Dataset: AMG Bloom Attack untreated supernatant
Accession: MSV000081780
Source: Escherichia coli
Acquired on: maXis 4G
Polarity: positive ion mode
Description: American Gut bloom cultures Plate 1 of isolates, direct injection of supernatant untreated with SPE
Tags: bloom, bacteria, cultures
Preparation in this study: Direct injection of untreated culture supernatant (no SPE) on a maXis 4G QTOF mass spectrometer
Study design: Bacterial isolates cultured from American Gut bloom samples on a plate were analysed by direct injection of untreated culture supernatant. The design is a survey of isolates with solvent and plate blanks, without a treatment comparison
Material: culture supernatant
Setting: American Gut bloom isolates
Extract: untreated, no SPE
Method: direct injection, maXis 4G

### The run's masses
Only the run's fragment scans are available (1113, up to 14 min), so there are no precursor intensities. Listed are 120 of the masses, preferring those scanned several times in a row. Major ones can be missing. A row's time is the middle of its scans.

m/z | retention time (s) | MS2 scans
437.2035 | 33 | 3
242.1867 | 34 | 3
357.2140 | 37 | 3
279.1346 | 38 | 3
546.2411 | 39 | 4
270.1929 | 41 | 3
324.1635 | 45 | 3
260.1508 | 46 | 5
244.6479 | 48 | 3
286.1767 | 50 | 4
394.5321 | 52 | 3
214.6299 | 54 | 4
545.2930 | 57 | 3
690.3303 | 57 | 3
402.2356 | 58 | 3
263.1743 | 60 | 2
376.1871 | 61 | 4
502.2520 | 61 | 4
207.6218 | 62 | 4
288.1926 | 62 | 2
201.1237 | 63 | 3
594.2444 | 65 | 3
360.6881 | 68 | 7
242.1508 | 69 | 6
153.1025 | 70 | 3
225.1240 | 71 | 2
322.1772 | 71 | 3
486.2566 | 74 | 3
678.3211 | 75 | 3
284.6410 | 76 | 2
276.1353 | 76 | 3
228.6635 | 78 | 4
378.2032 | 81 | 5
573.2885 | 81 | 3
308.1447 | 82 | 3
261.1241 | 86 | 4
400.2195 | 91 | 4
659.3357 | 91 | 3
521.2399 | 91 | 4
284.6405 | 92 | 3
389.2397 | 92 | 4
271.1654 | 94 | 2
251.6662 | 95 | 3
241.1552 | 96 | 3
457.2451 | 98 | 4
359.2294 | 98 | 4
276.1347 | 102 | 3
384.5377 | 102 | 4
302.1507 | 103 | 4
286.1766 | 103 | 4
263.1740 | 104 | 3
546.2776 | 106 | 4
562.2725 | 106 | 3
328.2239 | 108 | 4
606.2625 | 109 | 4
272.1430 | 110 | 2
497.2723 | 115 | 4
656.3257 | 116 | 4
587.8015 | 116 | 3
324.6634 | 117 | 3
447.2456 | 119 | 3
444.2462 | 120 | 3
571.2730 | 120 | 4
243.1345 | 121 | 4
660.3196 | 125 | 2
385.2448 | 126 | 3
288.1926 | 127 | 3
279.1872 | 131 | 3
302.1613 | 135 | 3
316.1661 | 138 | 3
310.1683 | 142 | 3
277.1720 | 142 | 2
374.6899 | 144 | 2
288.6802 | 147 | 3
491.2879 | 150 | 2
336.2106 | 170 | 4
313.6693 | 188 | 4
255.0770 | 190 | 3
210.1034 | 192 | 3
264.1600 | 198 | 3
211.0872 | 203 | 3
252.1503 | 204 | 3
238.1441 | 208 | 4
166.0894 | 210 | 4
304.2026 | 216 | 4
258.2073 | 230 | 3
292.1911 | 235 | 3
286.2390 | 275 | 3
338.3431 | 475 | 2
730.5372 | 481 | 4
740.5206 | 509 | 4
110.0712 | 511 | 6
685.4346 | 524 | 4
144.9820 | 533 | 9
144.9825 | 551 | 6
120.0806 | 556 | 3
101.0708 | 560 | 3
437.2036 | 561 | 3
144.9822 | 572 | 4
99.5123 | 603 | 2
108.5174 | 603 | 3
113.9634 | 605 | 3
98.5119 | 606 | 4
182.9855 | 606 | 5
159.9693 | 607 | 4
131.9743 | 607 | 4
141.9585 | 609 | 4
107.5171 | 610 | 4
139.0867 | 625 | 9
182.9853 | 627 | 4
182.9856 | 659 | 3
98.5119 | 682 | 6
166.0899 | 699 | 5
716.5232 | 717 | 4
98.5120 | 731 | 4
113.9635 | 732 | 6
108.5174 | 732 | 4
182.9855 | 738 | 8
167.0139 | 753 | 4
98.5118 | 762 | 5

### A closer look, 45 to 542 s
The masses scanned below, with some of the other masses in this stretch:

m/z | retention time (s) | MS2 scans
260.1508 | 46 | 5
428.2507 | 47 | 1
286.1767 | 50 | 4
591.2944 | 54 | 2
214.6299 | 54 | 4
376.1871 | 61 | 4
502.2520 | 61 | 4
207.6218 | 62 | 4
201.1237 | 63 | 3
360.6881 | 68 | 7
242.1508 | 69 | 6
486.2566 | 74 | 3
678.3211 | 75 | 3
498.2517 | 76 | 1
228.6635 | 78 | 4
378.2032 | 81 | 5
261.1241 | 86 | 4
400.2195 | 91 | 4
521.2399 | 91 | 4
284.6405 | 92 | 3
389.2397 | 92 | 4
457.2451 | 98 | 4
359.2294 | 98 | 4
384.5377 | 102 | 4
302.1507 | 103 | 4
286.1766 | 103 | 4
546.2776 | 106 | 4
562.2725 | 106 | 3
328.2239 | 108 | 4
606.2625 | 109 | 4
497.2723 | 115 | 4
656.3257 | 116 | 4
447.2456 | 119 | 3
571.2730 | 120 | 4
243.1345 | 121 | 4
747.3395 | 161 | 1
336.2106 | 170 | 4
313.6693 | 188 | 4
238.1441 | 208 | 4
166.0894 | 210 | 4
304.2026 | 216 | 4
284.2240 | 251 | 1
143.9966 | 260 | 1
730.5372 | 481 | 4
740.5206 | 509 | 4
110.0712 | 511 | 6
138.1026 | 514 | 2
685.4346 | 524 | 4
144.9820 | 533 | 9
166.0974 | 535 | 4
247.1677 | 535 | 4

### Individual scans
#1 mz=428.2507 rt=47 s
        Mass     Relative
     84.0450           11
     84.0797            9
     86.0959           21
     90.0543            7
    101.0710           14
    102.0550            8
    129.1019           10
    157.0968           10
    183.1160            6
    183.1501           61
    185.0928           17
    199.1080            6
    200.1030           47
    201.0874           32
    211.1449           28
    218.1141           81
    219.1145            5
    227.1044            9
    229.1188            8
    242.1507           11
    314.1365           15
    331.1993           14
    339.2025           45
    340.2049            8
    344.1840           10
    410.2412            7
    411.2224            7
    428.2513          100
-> Tentatively CC(C)CC(NC(=O)C1CCCN1)C(=O)NC(CCC(N)=O)C(=O)NC(C)C(=O)O or a related isomer (C19H33N5O6, [M+H]+). Likely class: Polypeptides.
Candidates for C19H33N5O6 [M+H]+, with the chance of each: CC(C)CC(NC(=O)C1CCCN1)C(=O)NC(CCC(N)=O)C(=O)NC(C)C(=O)O: 0.32; CCC(C)C(NC(=O)C1CCCN1)C(=O)NC(CCC(N)=O)C(=O)NC(C)C(=O)O: 0.25; something else: 0.43
Fragment ions: 84.0450 = C4H6NO+; 86.0959 = C5H12N+; 90.0543 = C3H8NO2+; 101.0710 = C4H9N2O+; 102.0550 = C4H8NO2+; 129.1019 = C6H13N2O+; 157.0968 = C7H13N2O2+; 183.1160 = C14H15+; 183.1501 = C10H19N2O+; 185.0928 = C8H13N2O3+; 199.1080 = C9H15N2O3+; 200.1030 = C8H14N3O3+; 201.0874 = C8H13N2O4+; 211.1449 = C11H19N2O2+; 218.1141 = C8H16N3O4+; 227.1044 = C13H13N3O+•; 229.1188 = C10H17N2O4+; 242.1507 = C11H20N3O3+; 314.1365 = C13H20N3O6+; 339.2025 = C16H27N4O4+ loss of C3H7NO2; 410.2412 = C19H32N5O5+ loss of H2O; 411.2224 = C19H31N4O6+ loss of NH3; 428.2513 = precursor

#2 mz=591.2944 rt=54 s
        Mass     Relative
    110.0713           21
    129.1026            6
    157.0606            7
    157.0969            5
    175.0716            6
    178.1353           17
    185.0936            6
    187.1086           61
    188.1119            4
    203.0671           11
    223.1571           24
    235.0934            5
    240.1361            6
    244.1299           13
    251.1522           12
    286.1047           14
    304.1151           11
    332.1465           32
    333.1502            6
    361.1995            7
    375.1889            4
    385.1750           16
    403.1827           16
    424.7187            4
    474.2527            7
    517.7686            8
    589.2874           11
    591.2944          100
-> Fragments with one fitting formula: 157.0606 C6H9N2O3+.

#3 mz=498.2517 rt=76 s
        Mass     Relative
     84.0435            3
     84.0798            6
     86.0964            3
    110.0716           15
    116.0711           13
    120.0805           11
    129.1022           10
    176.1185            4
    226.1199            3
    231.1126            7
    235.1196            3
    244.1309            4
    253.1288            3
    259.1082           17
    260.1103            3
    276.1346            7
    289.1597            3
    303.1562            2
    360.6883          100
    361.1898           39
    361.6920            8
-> Fragments with one fitting formula: 120.0805 C8H10N+, 116.0711 C5H10NO2+, 84.0798 C5H10N+.

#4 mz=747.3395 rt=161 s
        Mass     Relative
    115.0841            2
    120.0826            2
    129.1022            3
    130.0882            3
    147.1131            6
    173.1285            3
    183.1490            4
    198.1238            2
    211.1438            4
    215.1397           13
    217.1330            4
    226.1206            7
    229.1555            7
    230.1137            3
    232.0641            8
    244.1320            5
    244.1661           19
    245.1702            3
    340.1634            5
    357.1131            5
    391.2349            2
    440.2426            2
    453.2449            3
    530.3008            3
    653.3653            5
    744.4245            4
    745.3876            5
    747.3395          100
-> Unknown.

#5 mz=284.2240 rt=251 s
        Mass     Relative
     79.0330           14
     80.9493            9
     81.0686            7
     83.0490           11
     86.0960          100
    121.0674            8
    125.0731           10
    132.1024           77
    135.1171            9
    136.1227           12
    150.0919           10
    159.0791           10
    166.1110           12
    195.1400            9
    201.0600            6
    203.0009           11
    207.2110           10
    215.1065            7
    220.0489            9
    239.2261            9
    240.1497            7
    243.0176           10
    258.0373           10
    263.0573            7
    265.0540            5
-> C16H30NO3+; most likely C16H29NO3 as [M+H]+. No structure assigned. Likely class: Carboxylic acids and derivatives.
Fragment ions: 83.0490 = C5H7O+; 86.0960 = C5H12N+; 132.1024 = C6H14NO2+; 135.1171 = C10H15+; 150.0919 = C9H12NO+; 207.2110 = C15H27+ loss of CH3NO3

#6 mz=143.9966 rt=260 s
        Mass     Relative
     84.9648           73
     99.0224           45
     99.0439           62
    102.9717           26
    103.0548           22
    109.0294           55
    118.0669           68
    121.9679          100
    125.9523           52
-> Fragments with one fitting formula: 109.0294 C6H5O2+.

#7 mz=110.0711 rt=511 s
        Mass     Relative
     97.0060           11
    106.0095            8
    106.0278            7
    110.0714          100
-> Best ion formula, uncertain: C5H8N3+.

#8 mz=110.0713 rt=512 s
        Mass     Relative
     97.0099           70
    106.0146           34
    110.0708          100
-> Best ion formula, uncertain: C5H8N3+. This scan alone may not settle the call.

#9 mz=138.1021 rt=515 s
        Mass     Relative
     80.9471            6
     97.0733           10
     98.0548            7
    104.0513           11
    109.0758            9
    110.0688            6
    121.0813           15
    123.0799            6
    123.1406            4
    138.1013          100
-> Best ion formula, uncertain: C7H12N3+. This scan alone may not settle the call.

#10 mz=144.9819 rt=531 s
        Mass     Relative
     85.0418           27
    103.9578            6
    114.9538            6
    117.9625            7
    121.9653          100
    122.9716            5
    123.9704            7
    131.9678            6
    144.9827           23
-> Reads as inorganic or metal-containing ion.

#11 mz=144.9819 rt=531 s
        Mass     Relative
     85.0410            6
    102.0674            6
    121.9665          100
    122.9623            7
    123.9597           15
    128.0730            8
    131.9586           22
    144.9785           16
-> Reads as inorganic or metal-containing ion.

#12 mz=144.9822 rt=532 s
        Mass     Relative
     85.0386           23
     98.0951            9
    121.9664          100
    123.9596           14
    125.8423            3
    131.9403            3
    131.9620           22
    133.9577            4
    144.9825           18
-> Reads as inorganic or metal-containing ion.

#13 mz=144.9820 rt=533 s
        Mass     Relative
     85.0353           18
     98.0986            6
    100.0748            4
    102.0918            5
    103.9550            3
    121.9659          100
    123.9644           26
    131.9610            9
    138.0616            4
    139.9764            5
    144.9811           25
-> Reads as inorganic or metal-containing ion.

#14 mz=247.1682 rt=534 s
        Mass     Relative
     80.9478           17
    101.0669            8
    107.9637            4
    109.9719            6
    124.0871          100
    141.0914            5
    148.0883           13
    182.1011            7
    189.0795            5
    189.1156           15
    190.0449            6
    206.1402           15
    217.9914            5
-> Best ion formula, uncertain: C12H19N6+. This scan alone may not settle the call.
Fragment ions: 124.0871 = C6H10N3+; 206.1402 = C10H16N5+ loss of C2H3N

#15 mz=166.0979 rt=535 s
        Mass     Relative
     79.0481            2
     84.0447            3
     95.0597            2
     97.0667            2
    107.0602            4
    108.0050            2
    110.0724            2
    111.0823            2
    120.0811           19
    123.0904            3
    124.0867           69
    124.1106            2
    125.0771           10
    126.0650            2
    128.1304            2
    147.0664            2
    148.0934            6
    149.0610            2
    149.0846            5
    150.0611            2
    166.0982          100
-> C8H12N3O+; most likely C8H11N3O as [M+H]+. No structure assigned. This scan alone may not settle the call.
Candidates for C8H11N3O [M+H]+, with the chance of each: N-(2,5-dimethylpyrimidin-4-yl)acetamide, CC(=O)Nc1nc(C)ncc1C (in silico): 0.07; N-(4,6-dimethylpyrimidin-2-yl)acetamide, CC(=O)Nc1nc(C)cc(C)n1: 0.03; something else: 0.90
Fragment ions: 84.0447 = C4H6NO+ loss of C4H6N2; 107.0602 = C6H7N2+ loss of C2H5NO; 124.0867 = C6H10N3+ loss of C2H2O; 166.0982 = precursor

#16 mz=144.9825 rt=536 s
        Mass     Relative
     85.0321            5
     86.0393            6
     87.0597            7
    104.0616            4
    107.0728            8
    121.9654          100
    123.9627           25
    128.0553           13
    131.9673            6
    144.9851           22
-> The ion is C2H7ClO3P+. This scan alone may not settle the call. Much of the strong signal is not assigned to this ion.

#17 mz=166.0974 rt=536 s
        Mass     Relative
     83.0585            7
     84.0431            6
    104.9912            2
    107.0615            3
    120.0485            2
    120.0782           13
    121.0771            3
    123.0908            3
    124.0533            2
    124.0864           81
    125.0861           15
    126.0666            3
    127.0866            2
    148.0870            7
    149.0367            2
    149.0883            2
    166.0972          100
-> C8H12N3O+; most likely C8H11N3O as [M+H]+. No structure assigned. This scan alone may not settle the call.
Candidates for C8H11N3O [M+H]+, with the chance of each: N-(2,5-dimethylpyrimidin-4-yl)acetamide, CC(=O)Nc1nc(C)ncc1C (in silico): 0.07; N-(4,6-dimethylpyrimidin-2-yl)acetamide, CC(=O)Nc1nc(C)cc(C)n1: 0.03; something else: 0.90
Fragment ions: 107.0615 = C6H7N2+ loss of C2H5NO; 121.0771 = C7H9N2+ loss of CH3NO; 124.0864 = C6H10N3+ loss of C2H2O; 148.0870 = C8H10N3+ loss of H2O; 166.0972 = precursor

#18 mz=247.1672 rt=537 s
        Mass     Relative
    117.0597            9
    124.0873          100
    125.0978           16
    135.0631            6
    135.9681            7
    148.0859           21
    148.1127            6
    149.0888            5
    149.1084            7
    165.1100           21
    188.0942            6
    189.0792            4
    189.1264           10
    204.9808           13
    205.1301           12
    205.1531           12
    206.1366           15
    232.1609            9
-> Best ion formula, uncertain: C12H19N6+. This scan alone may not settle the call.

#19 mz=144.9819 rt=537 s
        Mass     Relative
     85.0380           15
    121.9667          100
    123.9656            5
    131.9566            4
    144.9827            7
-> C2H7ClO3P+; most likely C2H6ClO3P as [M+H]+. No structure assigned. Much of the strong signal is not assigned to this ion.

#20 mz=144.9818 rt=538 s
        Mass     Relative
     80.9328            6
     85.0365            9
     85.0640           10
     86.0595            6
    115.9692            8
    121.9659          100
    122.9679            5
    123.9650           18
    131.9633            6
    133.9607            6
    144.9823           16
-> Reads as inorganic or metal-containing ion.

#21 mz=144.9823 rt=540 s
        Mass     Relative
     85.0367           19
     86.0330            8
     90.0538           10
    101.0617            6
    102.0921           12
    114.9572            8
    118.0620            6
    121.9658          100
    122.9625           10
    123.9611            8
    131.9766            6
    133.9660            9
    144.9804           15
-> The ion is C2H7ClO3P+. This scan alone may not settle the call. Much of the strong signal is not assigned to this ion.

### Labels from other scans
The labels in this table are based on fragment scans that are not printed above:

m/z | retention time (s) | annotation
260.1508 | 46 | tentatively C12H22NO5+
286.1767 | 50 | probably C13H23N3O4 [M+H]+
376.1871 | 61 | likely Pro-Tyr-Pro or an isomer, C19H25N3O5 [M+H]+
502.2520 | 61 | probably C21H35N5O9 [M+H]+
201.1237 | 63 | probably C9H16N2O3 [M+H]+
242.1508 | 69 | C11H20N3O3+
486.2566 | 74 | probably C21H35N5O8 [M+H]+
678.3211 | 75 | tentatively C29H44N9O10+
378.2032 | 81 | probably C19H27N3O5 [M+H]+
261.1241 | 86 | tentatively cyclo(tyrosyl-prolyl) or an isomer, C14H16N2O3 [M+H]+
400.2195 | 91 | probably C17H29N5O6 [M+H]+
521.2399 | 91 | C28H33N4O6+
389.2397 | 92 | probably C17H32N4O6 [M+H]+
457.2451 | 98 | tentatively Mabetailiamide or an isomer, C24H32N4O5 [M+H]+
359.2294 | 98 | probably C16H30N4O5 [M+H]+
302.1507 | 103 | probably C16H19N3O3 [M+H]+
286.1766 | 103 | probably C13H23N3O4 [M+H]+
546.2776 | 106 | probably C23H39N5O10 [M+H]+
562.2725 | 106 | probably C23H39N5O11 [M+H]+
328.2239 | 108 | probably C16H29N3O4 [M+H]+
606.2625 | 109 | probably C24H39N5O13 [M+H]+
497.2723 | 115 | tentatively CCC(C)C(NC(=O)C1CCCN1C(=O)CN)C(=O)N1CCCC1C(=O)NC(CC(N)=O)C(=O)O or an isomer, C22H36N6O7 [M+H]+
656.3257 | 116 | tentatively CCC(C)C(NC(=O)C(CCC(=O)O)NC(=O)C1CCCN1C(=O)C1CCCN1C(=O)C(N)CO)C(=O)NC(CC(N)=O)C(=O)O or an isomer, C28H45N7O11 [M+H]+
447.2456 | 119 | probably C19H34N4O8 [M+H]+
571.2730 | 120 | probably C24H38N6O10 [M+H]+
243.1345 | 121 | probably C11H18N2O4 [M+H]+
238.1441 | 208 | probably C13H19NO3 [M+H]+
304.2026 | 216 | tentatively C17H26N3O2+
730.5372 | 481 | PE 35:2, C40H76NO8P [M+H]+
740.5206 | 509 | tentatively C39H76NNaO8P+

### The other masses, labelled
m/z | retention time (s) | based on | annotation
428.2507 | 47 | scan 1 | tentatively CC(C)CC(NC(=O)C1CCCN1)C(=O)NC(CCC(N)=O)C(=O)NC(C)C(=O)O or an isomer, C19H33N5O6 [M+H]+
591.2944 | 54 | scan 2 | no label
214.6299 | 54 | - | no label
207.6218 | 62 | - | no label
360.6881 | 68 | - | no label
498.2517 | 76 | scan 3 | no label
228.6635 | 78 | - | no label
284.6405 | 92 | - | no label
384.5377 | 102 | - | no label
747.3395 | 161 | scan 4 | no label
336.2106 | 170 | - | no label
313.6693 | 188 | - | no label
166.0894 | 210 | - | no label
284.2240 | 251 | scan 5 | probably C16H29NO3 [M+H]+
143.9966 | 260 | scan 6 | no label
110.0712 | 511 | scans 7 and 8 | tentatively C5H8N3+
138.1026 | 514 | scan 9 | tentatively C7H12N3+
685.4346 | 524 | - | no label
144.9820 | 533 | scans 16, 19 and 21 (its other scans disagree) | probably C2H6ClO3P [M+H]+ (the spectrum may be mixed)
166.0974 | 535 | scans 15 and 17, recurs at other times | probably C8H11N3O [M+H]+ (perhaps background, or a peak's tail)
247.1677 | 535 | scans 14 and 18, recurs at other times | tentatively C12H19N6+ (perhaps background, or a peak's tail)